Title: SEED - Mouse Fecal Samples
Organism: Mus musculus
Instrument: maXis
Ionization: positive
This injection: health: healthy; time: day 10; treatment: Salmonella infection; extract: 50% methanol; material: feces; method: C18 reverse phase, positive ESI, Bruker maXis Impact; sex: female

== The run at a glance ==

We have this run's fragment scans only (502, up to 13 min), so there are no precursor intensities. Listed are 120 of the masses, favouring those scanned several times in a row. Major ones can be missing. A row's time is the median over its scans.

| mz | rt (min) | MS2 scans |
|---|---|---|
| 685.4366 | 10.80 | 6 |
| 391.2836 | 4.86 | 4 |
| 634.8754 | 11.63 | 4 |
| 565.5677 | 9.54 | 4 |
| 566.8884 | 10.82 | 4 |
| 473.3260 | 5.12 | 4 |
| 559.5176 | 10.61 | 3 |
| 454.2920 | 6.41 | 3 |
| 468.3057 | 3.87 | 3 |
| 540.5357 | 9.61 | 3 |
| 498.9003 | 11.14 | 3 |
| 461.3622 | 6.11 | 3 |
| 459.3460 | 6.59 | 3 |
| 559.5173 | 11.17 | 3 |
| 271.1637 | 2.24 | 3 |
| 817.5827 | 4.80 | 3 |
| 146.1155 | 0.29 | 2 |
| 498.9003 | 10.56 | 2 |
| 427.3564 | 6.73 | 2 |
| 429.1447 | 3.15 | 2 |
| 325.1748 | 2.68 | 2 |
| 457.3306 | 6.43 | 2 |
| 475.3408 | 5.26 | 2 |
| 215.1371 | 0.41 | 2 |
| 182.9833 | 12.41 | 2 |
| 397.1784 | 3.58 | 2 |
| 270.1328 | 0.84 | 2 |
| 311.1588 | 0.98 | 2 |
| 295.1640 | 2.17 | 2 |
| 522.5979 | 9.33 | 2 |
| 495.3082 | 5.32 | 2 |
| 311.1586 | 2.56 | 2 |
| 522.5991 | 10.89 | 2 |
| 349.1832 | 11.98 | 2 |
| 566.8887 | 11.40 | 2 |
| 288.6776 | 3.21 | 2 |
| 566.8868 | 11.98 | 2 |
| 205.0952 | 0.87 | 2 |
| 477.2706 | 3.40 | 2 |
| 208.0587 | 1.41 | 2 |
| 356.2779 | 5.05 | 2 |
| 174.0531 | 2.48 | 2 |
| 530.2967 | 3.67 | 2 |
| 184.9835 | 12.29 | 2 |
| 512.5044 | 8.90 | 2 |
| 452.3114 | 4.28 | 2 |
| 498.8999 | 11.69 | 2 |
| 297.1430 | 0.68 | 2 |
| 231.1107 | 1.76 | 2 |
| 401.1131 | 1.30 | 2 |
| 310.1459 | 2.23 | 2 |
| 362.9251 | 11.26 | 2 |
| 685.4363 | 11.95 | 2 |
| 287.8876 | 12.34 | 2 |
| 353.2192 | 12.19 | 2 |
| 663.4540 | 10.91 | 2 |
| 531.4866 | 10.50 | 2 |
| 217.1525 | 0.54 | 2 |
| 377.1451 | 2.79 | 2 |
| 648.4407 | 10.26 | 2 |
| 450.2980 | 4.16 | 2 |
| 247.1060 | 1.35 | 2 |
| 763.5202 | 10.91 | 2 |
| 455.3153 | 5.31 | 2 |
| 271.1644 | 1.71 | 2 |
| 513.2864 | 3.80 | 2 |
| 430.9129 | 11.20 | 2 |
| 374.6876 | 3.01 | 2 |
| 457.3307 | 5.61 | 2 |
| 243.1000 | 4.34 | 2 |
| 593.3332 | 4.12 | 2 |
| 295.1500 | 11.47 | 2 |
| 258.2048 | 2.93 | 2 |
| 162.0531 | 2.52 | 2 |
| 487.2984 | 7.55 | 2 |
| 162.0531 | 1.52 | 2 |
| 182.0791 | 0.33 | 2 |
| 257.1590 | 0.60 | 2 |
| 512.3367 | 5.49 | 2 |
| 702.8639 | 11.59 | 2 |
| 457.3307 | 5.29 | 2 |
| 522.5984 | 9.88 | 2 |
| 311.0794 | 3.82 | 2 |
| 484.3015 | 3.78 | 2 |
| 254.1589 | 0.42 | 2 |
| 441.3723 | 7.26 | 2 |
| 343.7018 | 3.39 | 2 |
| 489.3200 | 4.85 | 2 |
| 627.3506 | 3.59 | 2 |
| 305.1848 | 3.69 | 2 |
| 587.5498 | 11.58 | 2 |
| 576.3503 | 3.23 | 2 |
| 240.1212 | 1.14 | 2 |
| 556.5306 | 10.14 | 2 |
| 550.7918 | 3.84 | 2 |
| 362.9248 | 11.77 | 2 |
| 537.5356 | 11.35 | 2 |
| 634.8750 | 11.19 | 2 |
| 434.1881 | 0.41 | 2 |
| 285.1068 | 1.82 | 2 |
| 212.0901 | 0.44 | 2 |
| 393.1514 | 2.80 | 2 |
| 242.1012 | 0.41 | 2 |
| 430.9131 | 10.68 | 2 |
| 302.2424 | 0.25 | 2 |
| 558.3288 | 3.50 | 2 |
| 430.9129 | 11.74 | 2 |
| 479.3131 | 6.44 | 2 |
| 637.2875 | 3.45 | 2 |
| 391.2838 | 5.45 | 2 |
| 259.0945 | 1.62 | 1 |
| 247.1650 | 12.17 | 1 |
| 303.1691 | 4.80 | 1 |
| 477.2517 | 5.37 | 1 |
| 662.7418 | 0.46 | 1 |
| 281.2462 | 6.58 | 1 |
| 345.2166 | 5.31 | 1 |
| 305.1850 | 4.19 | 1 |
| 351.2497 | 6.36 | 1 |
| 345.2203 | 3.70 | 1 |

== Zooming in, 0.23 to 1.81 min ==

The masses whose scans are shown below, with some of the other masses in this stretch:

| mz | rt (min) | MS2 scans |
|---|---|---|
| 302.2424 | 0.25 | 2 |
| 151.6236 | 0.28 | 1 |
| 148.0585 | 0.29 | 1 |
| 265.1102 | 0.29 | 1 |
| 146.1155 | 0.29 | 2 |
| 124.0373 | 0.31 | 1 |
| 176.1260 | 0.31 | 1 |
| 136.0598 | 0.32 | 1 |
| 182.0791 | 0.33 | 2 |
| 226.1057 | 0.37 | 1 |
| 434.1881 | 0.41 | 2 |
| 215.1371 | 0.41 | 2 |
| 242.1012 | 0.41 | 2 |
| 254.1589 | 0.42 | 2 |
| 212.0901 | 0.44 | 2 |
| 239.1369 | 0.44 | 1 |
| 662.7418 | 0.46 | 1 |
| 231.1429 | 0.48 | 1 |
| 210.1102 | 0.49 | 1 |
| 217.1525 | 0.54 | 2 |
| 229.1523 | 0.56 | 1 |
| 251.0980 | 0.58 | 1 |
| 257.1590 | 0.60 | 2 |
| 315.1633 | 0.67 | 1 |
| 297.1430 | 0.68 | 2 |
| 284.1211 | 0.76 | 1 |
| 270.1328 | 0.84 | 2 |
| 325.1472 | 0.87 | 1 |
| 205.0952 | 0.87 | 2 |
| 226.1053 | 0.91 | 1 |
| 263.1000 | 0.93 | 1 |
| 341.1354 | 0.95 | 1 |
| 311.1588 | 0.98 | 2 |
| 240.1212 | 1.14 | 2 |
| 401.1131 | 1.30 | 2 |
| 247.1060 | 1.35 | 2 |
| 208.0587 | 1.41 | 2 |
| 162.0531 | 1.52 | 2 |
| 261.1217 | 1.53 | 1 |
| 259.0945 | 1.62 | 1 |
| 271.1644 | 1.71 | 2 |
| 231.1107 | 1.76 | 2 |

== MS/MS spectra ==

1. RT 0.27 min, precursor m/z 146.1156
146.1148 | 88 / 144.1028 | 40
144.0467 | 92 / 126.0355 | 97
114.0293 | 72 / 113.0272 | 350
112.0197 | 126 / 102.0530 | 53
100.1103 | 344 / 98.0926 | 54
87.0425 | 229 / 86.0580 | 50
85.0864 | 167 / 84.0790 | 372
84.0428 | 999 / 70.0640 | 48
Ion formula C7H16NO2+; adduct and structure open. (p = 1.00). Likely class: Carboxylic acids and derivatives.
Peaks: m/z 146.1148 C7H16NO2+ precursor; m/z 102.0530 C4H8NO2+ (C3H8 lost); m/z 100.1103 C6H14N+ (CH2O2 lost); m/z 87.0425 C4H7O2+ (C3H9N lost); m/z 86.0580 C4H8NO+ (C3H8O lost); m/z 84.0790 C5H10N+ (C2H6O2 lost); m/z 84.0428 C4H6NO+; m/z 70.0640 C4H8N+ (C3H8O2 lost)

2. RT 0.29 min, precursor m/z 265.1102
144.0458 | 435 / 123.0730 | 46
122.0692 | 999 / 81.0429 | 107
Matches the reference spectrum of Thiamine. Formula C12H17N4OS, ion [M]+, structure OCCc1sc[n+](Cc2cnc(C)[nH]c2=N)c1C. Compound class: Organoheterocyclic compounds / Diazines.
Peaks: m/z 144.0458 C6H10NOS+ (C6H7N3 lost); m/z 122.0692 C6H8N3+ from *Cc1cnc(C)[nH]c1=N; m/z 81.0429 C4H5N2+ (C8H12N2OS lost)

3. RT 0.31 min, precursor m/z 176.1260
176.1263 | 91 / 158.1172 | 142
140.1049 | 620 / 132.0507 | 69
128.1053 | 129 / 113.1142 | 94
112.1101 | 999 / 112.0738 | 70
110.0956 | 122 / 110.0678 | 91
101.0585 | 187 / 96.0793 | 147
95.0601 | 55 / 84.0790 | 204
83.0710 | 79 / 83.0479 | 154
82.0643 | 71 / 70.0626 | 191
C8H18NO3+; most likely C8H17NO3 as [M+H]+. No structure assigned. (p = 0.83).
Peaks: m/z 176.1263 C8H18NO3+ precursor; m/z 158.1172 C8H16NO2+ (H2O lost); m/z 140.1049 C8H14NO+ (2 H2O lost); m/z 128.1053 C7H14NO+ (CH4O2 lost); m/z 112.1101 C7H14N+ (CH2O2 + H2O lost); m/z 112.0738 C6H10NO+; m/z 110.0956 C7H12N+; m/z 101.0585 C5H9O2+ (C3H9NO lost); m/z 96.0793 C6H10N+; m/z 84.0790 C5H10N+ (C3H8O3 lost); m/z 83.0479 C5H7O+; m/z 82.0643 C5H8N+

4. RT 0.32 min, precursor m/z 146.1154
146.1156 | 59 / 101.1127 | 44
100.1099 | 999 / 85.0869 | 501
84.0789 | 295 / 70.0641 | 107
Ion formula C7H16NO2+; adduct and structure open. (p = 1.00). Likely class: Carboxylic acids and derivatives.
Peaks: m/z 146.1156 C7H16NO2+ precursor; m/z 100.1099 C6H14N+ (CH2O2 lost); m/z 84.0789 C5H10N+ (C2H6O2 lost); m/z 70.0641 C4H8N+ (C3H8O2 lost)

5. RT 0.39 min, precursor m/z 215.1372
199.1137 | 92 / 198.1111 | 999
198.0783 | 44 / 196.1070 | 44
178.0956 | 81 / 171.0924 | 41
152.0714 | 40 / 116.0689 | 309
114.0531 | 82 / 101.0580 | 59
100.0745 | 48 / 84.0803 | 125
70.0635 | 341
C10H19N2O3+; most likely C10H18N2O3 as [M+H]+. No structure assigned. (p = 0.92). Likely class: Carboxylic acids and derivatives.
Peaks: m/z 198.1111 C10H16NO3+ (NH3 lost); m/z 116.0689 C5H10NO2+ (C5H9NO lost); m/z 114.0531 C5H8NO2+ (C5H11NO lost); m/z 101.0580 C5H9O2+ (C5H10N2O lost); m/z 100.0745 C5H10NO+ (C5H9NO2 lost); m/z 84.0803 C5H10N+ (C5H9NO3 lost); m/z 70.0635 C4H8N+ (C6H11NO3 lost)
Structure candidates for C10H18N2O3 [M+H]+, most likely first: 1-(4-amino-2-methylbutanoyl)pyrrolidine-2-carboxylic acid, CC(CCN)C(=O)N1CCCC1C(=O)O (7%); 1-(5-aminopentanoyl)pyrrolidine-2-carboxylic acid, NCCCCC(=O)N1CCCC1C(=O)O (in silico) (6%); none of these (87%)

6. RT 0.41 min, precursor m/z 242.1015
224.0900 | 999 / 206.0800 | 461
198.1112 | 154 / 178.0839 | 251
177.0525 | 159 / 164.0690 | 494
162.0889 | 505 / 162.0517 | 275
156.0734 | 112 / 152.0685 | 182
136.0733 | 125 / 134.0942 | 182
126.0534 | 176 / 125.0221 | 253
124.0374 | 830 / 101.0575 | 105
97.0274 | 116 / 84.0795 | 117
C11H16NO5+; most likely C11H15NO5 as [M+H]+. No structure assigned. (p = 0.82).
Peaks: m/z 224.0900 C11H14NO4+ (H2O lost); m/z 206.0800 C11H12NO3+ (2 H2O lost); m/z 198.1112 C10H16NO3+ (CO2 lost); m/z 178.0839 C10H12NO2+ (CH2O2 + H2O lost); m/z 177.0525 C10H9O3+; m/z 164.0690 C9H10NO2+ (C2H6O3 lost); m/z 162.0889 C10H12NO+ (CH4O4 lost); m/z 152.0685 C8H10NO2+ (C3H6O3 lost); m/z 136.0733 C8H10NO+ (C3H6O4 lost); m/z 134.0942 C9H12N+ (C2H4O5 lost); m/z 126.0534 C6H8NO2+ (C5H8O3 lost); m/z 125.0221 C6H5O3+ (C5H11NO2 lost); m/z 124.0374 C6H6NO2+ (C5H10O3 lost); m/z 101.0575 C5H9O2+ (C6H7NO3 lost); m/z 97.0274 C5H5O2+ (C6H11NO3 lost); m/z 84.0795 C5H10N+ (C6H6O5 lost)
Structure candidates for C11H15NO5 [M+H]+, most likely first: O=C(O)CCCCNC=C1C(=O)CCOC1=O (in silico) (14%); none of these (86%)

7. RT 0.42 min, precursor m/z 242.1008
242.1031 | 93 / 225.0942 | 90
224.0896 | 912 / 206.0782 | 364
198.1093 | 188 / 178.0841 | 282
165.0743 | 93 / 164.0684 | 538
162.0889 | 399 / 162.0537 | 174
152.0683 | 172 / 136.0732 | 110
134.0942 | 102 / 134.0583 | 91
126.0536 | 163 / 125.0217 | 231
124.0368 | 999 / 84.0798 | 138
Tentative composition C11H16NO5+. (p = 0.83).
Peaks: m/z 224.0896 C11H14NO4+ (H2O lost); m/z 206.0782 C11H12NO3+ (2 H2O lost); m/z 198.1093 C10H16NO3+ (CO2 lost); m/z 178.0841 C10H12NO2+ (CH2O2 + H2O lost); m/z 164.0684 C9H10NO2+ (C2H6O3 lost); m/z 162.0889 C10H12NO+ (CH4O4 lost); m/z 162.0537 C9H8NO2+; m/z 152.0683 C8H10NO2+ (C3H6O3 lost); m/z 136.0732 C8H10NO+ (C3H6O4 lost); m/z 134.0942 C9H12N+ (C2H4O5 lost); m/z 134.0583 C8H8NO+ (C3H8O4 lost); m/z 126.0536 C6H8NO2+ (C5H8O3 lost); m/z 125.0217 C6H5O3+ (C5H11NO2 lost); m/z 124.0368 C6H6NO2+ (C5H10O3 lost); m/z 84.0798 C5H10N+ (C6H6O5 lost)

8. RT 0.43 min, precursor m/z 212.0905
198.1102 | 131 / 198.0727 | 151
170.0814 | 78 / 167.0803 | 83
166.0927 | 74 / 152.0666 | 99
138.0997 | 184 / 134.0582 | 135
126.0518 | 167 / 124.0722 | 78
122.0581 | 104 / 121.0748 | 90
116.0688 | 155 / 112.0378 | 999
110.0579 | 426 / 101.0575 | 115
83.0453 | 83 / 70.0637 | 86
Ion formula C10H14NO4+; adduct and structure open. (p = 0.91).
Peaks: m/z 198.0727 C9H12NO4+ (CH2 lost); m/z 134.0582 C8H8NO+ (C2H6O3 lost); m/z 122.0581 C7H8NO+ (C3H6O3 lost); m/z 116.0688 C5H10NO2+ (C5H4O2 lost); m/z 112.0378 C5H6NO2+ (C5H8O2 lost); m/z 110.0579 C6H8NO+ (C4H6O3 lost); m/z 101.0575 C5H9O2+ (C5H5NO2 lost); m/z 70.0637 C4H8N+ (C6H6O4 lost)

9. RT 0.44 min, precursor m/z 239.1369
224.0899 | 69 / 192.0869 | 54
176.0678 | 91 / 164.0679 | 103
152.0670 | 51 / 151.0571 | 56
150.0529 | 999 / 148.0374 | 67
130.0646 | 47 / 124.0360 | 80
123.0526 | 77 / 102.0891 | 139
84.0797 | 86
C12H19N2O3+; most likely C12H18N2O3 as [M+H]+. No structure assigned. (p = 0.90). Likely class: Benzene and substituted derivatives.
Peaks: m/z 176.0678 C10H10NO2+; m/z 164.0679 C9H10NO2+ (C3H9NO lost); m/z 150.0529 C8H8NO2+ (C4H11NO lost); m/z 130.0646 C9H8N+; m/z 123.0526 C6H7N2O+ (C6H12O2 lost); m/z 102.0891 C5H12NO+ (C7H7NO2 lost); m/z 84.0797 C5H10N+ (C7H9NO3 lost)

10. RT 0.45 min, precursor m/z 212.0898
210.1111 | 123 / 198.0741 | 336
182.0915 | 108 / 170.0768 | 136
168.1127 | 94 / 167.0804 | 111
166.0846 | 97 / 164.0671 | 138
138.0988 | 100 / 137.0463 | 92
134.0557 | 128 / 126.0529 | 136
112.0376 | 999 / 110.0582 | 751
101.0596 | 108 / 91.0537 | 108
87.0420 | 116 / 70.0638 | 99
Ion formula C10H14NO4+; adduct and structure open. (p = 0.91).
Peaks: m/z 198.0741 C9H12NO4+ (CH2 lost); m/z 166.0846 C9H12NO2+ (CH2O2 lost); m/z 126.0529 C6H8NO2+ (C4H6O2 lost); m/z 112.0376 C5H6NO2+ (C5H8O2 lost); m/z 110.0582 C6H8NO+ (C4H6O3 lost); m/z 101.0596 C5H9O2+ (C5H5NO2 lost); m/z 91.0537 C7H7+ (C3H7NO4 lost); m/z 87.0420 C4H7O2+ (C6H7NO2 lost); m/z 70.0638 C4H8N+ (C6H6O4 lost)

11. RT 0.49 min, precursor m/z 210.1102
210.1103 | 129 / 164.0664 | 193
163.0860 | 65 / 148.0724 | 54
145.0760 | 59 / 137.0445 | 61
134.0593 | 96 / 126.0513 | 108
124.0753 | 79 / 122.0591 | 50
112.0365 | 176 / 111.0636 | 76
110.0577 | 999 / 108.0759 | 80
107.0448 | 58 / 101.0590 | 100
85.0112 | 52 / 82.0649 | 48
Losses from the precursor: C2H6O to 164.0664. Low-mass fragments fit 124.0753 C7H10NO+. Formula candidates: C11H16NO3+ 0.13.

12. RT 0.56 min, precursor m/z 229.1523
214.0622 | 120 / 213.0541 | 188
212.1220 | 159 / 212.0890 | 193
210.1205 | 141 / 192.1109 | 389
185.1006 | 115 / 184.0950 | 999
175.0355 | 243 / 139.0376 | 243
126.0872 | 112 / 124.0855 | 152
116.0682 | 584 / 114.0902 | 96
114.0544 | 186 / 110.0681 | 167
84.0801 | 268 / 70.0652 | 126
Ion formula C11H21N2O3+; adduct and structure open. This scan alone may not settle the call.

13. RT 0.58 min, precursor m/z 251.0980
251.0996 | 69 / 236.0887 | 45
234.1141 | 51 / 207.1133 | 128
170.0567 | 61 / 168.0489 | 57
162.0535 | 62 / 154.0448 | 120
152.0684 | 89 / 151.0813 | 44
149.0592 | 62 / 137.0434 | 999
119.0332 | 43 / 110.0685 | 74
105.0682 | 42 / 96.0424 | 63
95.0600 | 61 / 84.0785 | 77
Tentative composition C10H16N2NaO4+. This ion alone may not settle the call. (p = 0.66).
Peaks: m/z 251.0996 C10H16N2NaO4+ precursor; m/z 162.0535 C9H8NO2+; m/z 154.0448 C5H9NNaO3+ (C5H7NO lost); m/z 152.0684 C8H10NO2+ (C2H6NNaO2 lost); m/z 151.0813 C6H12N2NaO+ (C4H4O3 lost); m/z 149.0592 C9H9O2+; m/z 119.0332 C4H7O4+ (C6H9N2Na lost); m/z 105.0682 C8H9+ (C2H7N2NaO4 lost); m/z 95.0600 C5H7N2+ (C5H9NaO4 lost); m/z 84.0785 C5H10N+ (C5H6NNaO4 lost)

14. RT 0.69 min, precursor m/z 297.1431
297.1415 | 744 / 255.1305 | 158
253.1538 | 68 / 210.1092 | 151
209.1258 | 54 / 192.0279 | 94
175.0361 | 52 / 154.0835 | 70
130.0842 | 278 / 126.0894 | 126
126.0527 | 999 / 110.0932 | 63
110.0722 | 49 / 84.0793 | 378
Tentative composition C14H21N2O5+. (p = 0.65).
Peaks: m/z 297.1415 C14H21N2O5+ precursor; m/z 255.1305 C12H19N2O4+ (C2H2O lost); m/z 253.1538 C13H21N2O3+ (CO2 lost); m/z 210.1092 C11H16NO3+ (C3H5NO2 lost); m/z 209.1258 C11H17N2O2+ (C3H4O3 lost); m/z 154.0835 C8H12NO2+ (C6H9NO3 lost); m/z 130.0842 C6H12NO2+ (C8H9NO3 lost); m/z 126.0894 C7H12NO+ (C7H9NO4 lost); m/z 126.0527 C6H8NO2+ (C8H13NO3 lost); m/z 84.0793 C5H10N+
Structure candidates for C14H20N2O5 [M+H]+, most likely first: CC(=O)NC(CCCCn1cc(O)c(=O)cc1C)C(=O)O (in silico) (12%); CC(=O)NC(CCCCn1ccc(=O)c(O)c1C)C(=O)O (in silico) (3%); none of these (85%)

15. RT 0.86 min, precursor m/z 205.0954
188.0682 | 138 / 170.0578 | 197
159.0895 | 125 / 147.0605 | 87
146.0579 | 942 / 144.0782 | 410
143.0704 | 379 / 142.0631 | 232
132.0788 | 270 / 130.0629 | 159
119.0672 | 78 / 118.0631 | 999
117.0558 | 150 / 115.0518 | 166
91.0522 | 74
Level 2: Tryptophan | C11H12N2O2 | [M+H]+ | NC(Cc1c[nH]c2ccccc12)C(=O)O Regioisomers cannot be ruled out by MS2. Compound class: Indoles and derivatives.
Peaks: m/z 188.0682 C11H10NO2+ (NH3 lost); m/z 170.0578 C11H8NO+ (H2O + NH3 lost); m/z 159.0895 C10H11N2+ tryptophan immonium; m/z 146.0579 C9H8NO+ (C2H5NO lost); m/z 144.0782 C10H10N+ (CH3NO2 lost); m/z 142.0631 C10H8N+ (CH5NO2 lost); m/z 132.0788 C9H10N+ from *Cc1c[nH]c2ccccc12; m/z 130.0629 C9H8N+ indolylmethyl (quinolinium); m/z 118.0631 C8H8N+ from *c1c[nH]c2ccccc12; m/z 115.0518 C9H7+ (C2H6N2O2 lost); m/z 91.0522 C7H7+ (C4H6N2O2 lost)

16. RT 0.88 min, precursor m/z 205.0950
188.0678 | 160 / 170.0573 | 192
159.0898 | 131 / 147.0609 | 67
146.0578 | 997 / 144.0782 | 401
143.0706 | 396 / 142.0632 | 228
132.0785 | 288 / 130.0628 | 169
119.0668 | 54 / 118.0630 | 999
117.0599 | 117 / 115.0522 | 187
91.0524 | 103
Likely Tryptophan, NC(Cc1c[nH]c2ccccc12)C(=O)O (C11H12N2O2, [M+H]+). (p = 0.72). Likely class: Indoles and derivatives.
Peaks: m/z 188.0678 C11H10NO2+ (NH3 lost); m/z 170.0573 C11H8NO+ (H2O + NH3 lost); m/z 159.0898 C10H11N2+ tryptophan immonium; m/z 146.0578 C9H8NO+ (C2H5NO lost); m/z 144.0782 C10H10N+ (CH3NO2 lost); m/z 142.0632 C10H8N+ (CH5NO2 lost); m/z 132.0785 C9H10N+ from *Cc1c[nH]c2ccccc12; m/z 130.0628 C9H8N+ indolylmethyl (quinolinium); m/z 118.0630 C8H8N+ from *c1c[nH]c2ccccc12; m/z 115.0522 C9H7+ (C2H6N2O2 lost); m/z 91.0524 C7H7+ (C4H6N2O2 lost)
Structure candidates for C11H12N2O2 [M+H]+, most likely first: Tryptophan, NC(Cc1c[nH]c2ccccc12)C(=O)O (72%); none of these (28%)

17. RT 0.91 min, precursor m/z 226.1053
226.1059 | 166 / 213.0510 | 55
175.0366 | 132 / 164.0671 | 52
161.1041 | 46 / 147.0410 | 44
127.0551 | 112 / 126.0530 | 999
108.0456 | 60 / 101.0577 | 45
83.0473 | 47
C11H16NO4+; most likely C11H15NO4 as [M+H]+. No structure assigned. This scan alone may not settle the call. (p = 0.74).
Peaks: m/z 226.1059 C11H16NO4+ precursor; m/z 126.0530 C6H8NO2+ (C5H8O2 lost); m/z 101.0577 C5H9O2+ (C6H7NO2 lost); m/z 83.0473 C5H7O+ (C6H9NO3 lost)
Structure candidates for C11H15NO4 [M+H]+, most likely first: 5-(3-hydroxy-2-methyl-4-oxo-1-pyridinyl)pentanoic acid, Cc1c(O)c(=O)ccn1CCCCC(=O)O (16%); none of these (84%)

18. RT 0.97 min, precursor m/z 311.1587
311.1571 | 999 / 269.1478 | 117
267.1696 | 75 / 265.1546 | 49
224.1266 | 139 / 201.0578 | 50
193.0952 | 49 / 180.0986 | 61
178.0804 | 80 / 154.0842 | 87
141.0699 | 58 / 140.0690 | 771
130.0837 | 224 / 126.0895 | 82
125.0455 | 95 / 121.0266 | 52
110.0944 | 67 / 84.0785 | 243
C15H23N2O5+; most likely C15H22N2O5 as [M+H]+. No structure assigned. (p = 0.91). Likely class: Carboxylic acids and derivatives.
Peaks: m/z 311.1571 C15H23N2O5+ precursor; m/z 269.1478 C13H21N2O4+ (C2H2O lost); m/z 267.1696 C14H23N2O3+ (CO2 lost); m/z 224.1266 C12H18NO3+ (C3H5NO2 lost); m/z 193.0952 C10H13N2O2+ (C5H10O3 lost); m/z 180.0986 C10H14NO2+ (C5H9NO3 lost); m/z 154.0842 C8H12NO2+ (C7H11NO3 lost); m/z 140.0690 C7H10NO2+ (C8H13NO3 lost); m/z 130.0837 C6H12NO2+ (C9H11NO3 lost); m/z 126.0895 C7H12NO+ (C8H11NO4 lost); m/z 121.0266 C7H5O2+ (C8H18N2O3 lost); m/z 110.0944 C7H12N+; m/z 84.0785 C5H10N+
Structure candidates for C15H22N2O5 [M+H]+, most likely first: COc1cn(CCCCC(NC(C)=O)C(=O)O)c(C)cc1=O (in silico) (7%); CCc1c(O)c(=O)ccn1CCCCC(NC(C)=O)C(=O)O (in silico) (3%); none of these (90%)

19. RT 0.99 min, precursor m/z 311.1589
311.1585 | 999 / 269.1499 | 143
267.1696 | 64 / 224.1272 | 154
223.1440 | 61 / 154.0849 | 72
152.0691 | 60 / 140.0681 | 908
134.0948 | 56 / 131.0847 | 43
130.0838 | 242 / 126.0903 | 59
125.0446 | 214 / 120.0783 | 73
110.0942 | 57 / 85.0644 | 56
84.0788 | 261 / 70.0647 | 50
C15H23N2O5+; most likely C15H22N2O5 as [M+H]+. No structure assigned. (p = 0.93). Likely class: Carboxylic acids and derivatives.
Peaks: m/z 311.1585 C15H23N2O5+ precursor; m/z 267.1696 C14H23N2O3+ (CO2 lost); m/z 224.1272 C12H18NO3+ (C3H5NO2 lost); m/z 154.0849 C8H12NO2+ (C7H11NO3 lost); m/z 152.0691 C8H10NO2+ (C7H13NO3 lost); m/z 140.0681 C7H10NO2+ (C8H13NO3 lost); m/z 134.0948 C9H12N+ (C6H11NO5 lost); m/z 130.0838 C6H12NO2+ (C9H11NO3 lost); m/z 126.0903 C7H12NO+ (C8H11NO4 lost); m/z 120.0783 C8H10N+ (C7H13NO5 lost); m/z 110.0942 C7H12N+; m/z 85.0644 C5H9O+; m/z 84.0788 C5H10N+; m/z 70.0647 C4H8N+
Structure candidates for C15H22N2O5 [M+H]+, most likely first: COc1cn(CCCCC(NC(C)=O)C(=O)O)c(C)cc1=O (in silico) (7%); CCc1c(O)c(=O)ccn1CCCCC(NC(C)=O)C(=O)O (in silico) (3%); none of these (90%)

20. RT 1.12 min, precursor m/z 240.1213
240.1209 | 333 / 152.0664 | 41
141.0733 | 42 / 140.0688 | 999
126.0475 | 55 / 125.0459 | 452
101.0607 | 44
C12H18NO4+; most likely C12H17NO4 as [M+H]+. No structure assigned. (p = 0.96).
Peaks: m/z 240.1209 C12H18NO4+ precursor; m/z 140.0688 C7H10NO2+ (C5H8O2 lost)

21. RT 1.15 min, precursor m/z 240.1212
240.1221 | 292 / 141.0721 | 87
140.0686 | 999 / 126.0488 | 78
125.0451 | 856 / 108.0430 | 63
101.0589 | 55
C12H18NO4+; most likely C12H17NO4 as [M+H]+. No structure assigned. (p = 0.96).
Peaks: m/z 240.1221 C12H18NO4+ precursor; m/z 140.0686 C7H10NO2+ (C5H8O2 lost); m/z 108.0430 C6H6NO+ (C6H12O3 lost); m/z 101.0589 C5H9O2+ (C7H9NO2 lost)

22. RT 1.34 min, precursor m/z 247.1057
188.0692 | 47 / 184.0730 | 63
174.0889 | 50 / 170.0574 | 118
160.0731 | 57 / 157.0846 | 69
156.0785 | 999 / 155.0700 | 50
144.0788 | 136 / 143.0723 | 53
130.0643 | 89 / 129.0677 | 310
C13H15N2O3+; most likely C13H14N2O3 as [M+H]+. No structure assigned. (p = 0.97).
Peaks: m/z 188.0692 C11H10NO2+ (C2H5NO lost); m/z 174.0889 C11H12NO+ (C2H3NO2 lost); m/z 170.0574 C11H8NO+ (C2H7NO2 lost); m/z 160.0731 C10H10NO+ (C3H5NO2 lost); m/z 156.0785 C11H10N+ (C2H5NO3 lost); m/z 155.0700 C8H11O3+ (C5H4N2 lost); m/z 144.0788 C10H10N+ (C3H5NO3 lost); m/z 130.0643 C9H8N+ (C4H7NO3 lost); m/z 129.0677 C10H9+ (C3H6N2O3 lost)
Structure candidates for C13H14N2O3 [M+H]+, most likely first: O=C(O)C1Cc2c([nH]c3ccccc23)C(CO)N1 (38%); 3-(2-acetyl-1H-indol-3-yl)-2-aminopropanoic acid, CC(=O)c1[nH]c2ccccc2c1CC(N)C(=O)O (4%); 3-(3-acetylindol-3-yl)-2-aminopropanoic acid, CC(=O)C1(CC(N)C(=O)O)C=Nc2ccccc21 (3%); none of these (55%)

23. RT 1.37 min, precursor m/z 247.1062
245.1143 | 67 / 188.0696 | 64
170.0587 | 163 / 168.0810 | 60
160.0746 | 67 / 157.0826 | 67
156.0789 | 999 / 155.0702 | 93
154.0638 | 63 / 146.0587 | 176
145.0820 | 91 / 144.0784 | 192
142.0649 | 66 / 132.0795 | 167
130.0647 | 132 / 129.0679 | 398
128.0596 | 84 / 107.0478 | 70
C13H15N2O3+; most likely C13H14N2O3 as [M+H]+. No structure assigned. (p = 0.98).
Peaks: m/z 188.0696 C11H10NO2+ (C2H5NO lost); m/z 170.0587 C11H8NO+ (C2H7NO2 lost); m/z 160.0746 C10H10NO+ (C3H5NO2 lost); m/z 156.0789 C11H10N+ (C2H5NO3 lost); m/z 154.0638 C11H8N+ (C2H7NO3 lost); m/z 146.0587 C9H8NO+ (C4H7NO2 lost); m/z 144.0784 C10H10N+ (C3H5NO3 lost); m/z 142.0649 C10H8N+ (C3H7NO3 lost); m/z 132.0795 C9H10N+ (C4H5NO3 lost); m/z 130.0647 C9H8N+ (C4H7NO3 lost); m/z 129.0679 C10H9+ (C3H6N2O3 lost); m/z 107.0478 C7H7O+ (C6H8N2O2 lost)
Structure candidates for C13H14N2O3 [M+H]+, most likely first: O=C(O)C1Cc2c([nH]c3ccccc23)C(CO)N1 (38%); 3-(2-acetyl-1H-indol-3-yl)-2-aminopropanoic acid, CC(=O)c1[nH]c2ccccc2c1CC(N)C(=O)O (4%); 3-(3-acetylindol-3-yl)-2-aminopropanoic acid, CC(=O)C1(CC(N)C(=O)O)C=Nc2ccccc21 (3%); none of these (55%)

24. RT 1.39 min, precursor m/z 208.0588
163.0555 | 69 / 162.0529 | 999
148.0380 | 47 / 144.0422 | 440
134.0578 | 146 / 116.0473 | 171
C10H10NO4+; most likely C10H9NO4 as [M+H]+. No structure assigned. (p = 1.00). Likely class: Indoles and derivatives.
Peaks: m/z 162.0529 C9H8NO2+ (CH2O2 lost); m/z 148.0380 C8H6NO2+ (C2H4O2 lost); m/z 144.0422 C9H6NO+ (CH2O2 + H2O lost); m/z 134.0578 C8H8NO+ (C2H2O3 lost); m/z 116.0473 C8H6N+ (C2H4O4 lost)
Structure candidates for C10H9NO4 [M+H]+, most likely first: 2-(7-hydroxy-2-oxo-1,3-dihydroindol-3-yl)acetic acid, O=C(O)CC1C(=O)Nc2c(O)cccc21 (14%); 2-(6-hydroxy-2-oxo-1,3-dihydroindol-3-yl)acetic acid, O=C(O)CC1C(=O)Nc2cc(O)ccc21 (5%); 2-(5-hydroxy-2-oxo-1,3-dihydroindol-3-yl)acetic acid, O=C(O)CC1C(=O)Nc2ccc(O)cc21 (in silico) (3%); none of these (78%)

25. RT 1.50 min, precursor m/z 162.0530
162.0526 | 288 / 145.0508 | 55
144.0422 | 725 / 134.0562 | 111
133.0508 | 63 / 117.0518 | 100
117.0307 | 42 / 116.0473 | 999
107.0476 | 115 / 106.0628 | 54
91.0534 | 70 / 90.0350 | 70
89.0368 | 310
C9H8NO2+; most likely C9H7NO2 as [M+H]+. No structure assigned. (p = 1.00). Likely class: Quinolines and derivatives.
Peaks: m/z 162.0526 C9H8NO2+ precursor; m/z 144.0422 C9H6NO+ (H2O lost); m/z 116.0473 C8H6N+ (CH2O2 lost); m/z 107.0476 C7H7O+ (C2HNO lost); m/z 106.0628 C7H8N+ (C2O2 lost); m/z 91.0534 C7H7+ (C2HNO2 lost); m/z 89.0368 C7H5+ (C2H3NO2 lost)
Structure candidates for C9H7NO2 [M+H]+, most likely first: 2,8-Quinolinediol, O=c1ccc2cccc(O)c2[nH]1 (14%); quinoline-2,6-diol, Oc1ccc2nc(O)ccc2c1 (4%); Quinoline-4,8-diol, Oc1ccnc2c(O)cccc12 (4%); none of these (78%)

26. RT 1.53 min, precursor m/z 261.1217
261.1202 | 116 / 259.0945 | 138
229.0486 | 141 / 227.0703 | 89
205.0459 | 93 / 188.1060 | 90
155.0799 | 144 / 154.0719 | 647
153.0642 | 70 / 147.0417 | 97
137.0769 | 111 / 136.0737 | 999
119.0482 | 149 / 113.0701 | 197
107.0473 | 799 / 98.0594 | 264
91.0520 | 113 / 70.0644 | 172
Level 3: C14H16N2O3 | [M+H]+ | cyclo(tyrosyl-prolyl) or isomer | C1(O)=NC(Cc2ccc(O)cc2)C(=O)N2CCCC12. Belongs to Carboxylic acids and derivatives.
Peaks: m/z 261.1202 C14H17N2O3+ precursor; m/z 188.1060 C12H14NO+ (C2H3NO2 lost); m/z 155.0799 C7H11N2O2+ (C7H6O lost); m/z 153.0642 C7H9N2O2+ (C7H8O lost); m/z 147.0417 C9H7O2+ (C5H10N2O lost); m/z 136.0737 C8H10NO+ (C6H7NO2 lost); m/z 119.0482 C8H7O+ (C6H10N2O2 lost); m/z 113.0701 C5H9N2O+ (C9H8O2 lost); m/z 107.0473 C7H7O+ (C7H10N2O2 lost); m/z 98.0594 C5H8NO+ (C9H9NO2 lost); m/z 91.0520 C7H7+ (C7H10N2O3 lost); m/z 70.0644 C4H8N+ (C10H9NO3 lost)

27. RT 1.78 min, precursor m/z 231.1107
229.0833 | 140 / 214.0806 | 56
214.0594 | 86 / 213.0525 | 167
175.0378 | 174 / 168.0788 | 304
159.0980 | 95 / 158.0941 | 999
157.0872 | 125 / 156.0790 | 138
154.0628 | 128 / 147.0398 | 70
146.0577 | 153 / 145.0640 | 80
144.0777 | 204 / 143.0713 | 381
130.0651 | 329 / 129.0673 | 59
C13H14N2O2, [M+H]+: Tetrahydroharman-3-carboxylic acid or an isomer (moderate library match). CC1NC(C(=O)O)Cc2c1[nH]c1ccccc21. Belongs to Alkaloids and derivatives / Harmala alkaloids.
Peaks: m/z 168.0788 C12H10N+ (CH5NO2 lost); m/z 158.0941 C11H12N+ (C2H3NO2 lost); m/z 156.0790 C11H10N+ (C2H5NO2 lost); m/z 154.0628 C11H8N+ (C2H7NO2 lost); m/z 146.0577 C9H8NO+ (C4H7NO lost); m/z 130.0651 C9H8N+ (C4H7NO2 lost)

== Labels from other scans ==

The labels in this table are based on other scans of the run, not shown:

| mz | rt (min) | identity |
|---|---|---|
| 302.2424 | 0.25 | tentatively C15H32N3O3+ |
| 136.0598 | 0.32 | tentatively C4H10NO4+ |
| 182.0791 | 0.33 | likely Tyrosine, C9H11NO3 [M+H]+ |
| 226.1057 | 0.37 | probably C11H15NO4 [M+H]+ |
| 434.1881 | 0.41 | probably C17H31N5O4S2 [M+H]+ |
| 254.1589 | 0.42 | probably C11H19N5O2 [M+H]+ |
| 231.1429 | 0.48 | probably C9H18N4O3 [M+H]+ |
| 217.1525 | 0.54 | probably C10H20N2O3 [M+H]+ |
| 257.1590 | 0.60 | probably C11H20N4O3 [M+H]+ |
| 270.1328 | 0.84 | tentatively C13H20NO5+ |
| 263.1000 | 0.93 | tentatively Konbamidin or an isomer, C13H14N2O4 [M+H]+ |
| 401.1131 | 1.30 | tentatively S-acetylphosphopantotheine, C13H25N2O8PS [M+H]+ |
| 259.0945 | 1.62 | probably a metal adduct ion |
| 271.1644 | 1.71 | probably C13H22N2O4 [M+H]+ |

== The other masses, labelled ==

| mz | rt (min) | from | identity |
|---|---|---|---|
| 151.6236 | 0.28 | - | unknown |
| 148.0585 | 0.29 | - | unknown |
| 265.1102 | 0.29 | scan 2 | putatively Thiamine, C12H17N4OS [M]+ |
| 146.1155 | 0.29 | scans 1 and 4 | C7H16NO2+ |
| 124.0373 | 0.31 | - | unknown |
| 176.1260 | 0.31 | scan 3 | probably C8H17NO3 [M+H]+ |
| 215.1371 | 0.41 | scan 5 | probably C10H18N2O3 [M+H]+ |
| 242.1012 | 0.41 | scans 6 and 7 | probably C11H15NO5 [M+H]+ |
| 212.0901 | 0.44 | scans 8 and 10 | C10H14NO4+ |
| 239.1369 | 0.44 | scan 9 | probably C12H18N2O3 [M+H]+ |
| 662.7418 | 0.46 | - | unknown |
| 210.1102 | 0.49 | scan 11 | unknown |
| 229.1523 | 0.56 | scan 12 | probably C11H21N2O3+ |
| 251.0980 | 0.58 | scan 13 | tentatively C10H16N2NaO4+ |
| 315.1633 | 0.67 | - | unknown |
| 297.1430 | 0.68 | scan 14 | tentatively C14H21N2O5+ |
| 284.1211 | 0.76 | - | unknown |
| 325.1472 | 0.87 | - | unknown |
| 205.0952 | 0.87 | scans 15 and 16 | putatively Tryptophan, C11H12N2O2 [M+H]+ |
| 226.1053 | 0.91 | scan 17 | probably C11H15NO4 [M+H]+ |
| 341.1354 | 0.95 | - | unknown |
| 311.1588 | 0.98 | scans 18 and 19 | probably C15H22N2O5 [M+H]+ |
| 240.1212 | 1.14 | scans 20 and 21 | probably C12H17NO4 [M+H]+ |
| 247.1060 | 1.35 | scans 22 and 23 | probably C13H14N2O3 [M+H]+ |
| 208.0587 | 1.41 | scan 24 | probably C10H9NO4 [M+H]+ |
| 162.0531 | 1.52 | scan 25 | probably C9H7NO2 [M+H]+ |
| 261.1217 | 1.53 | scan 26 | tentatively cyclo(tyrosyl-prolyl) or an isomer, C14H16N2O3 [M+H]+ |
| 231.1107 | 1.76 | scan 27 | tentatively Tetrahydroharman-3-carboxylic acid or an isomer, C13H14N2O2 [M+H]+ |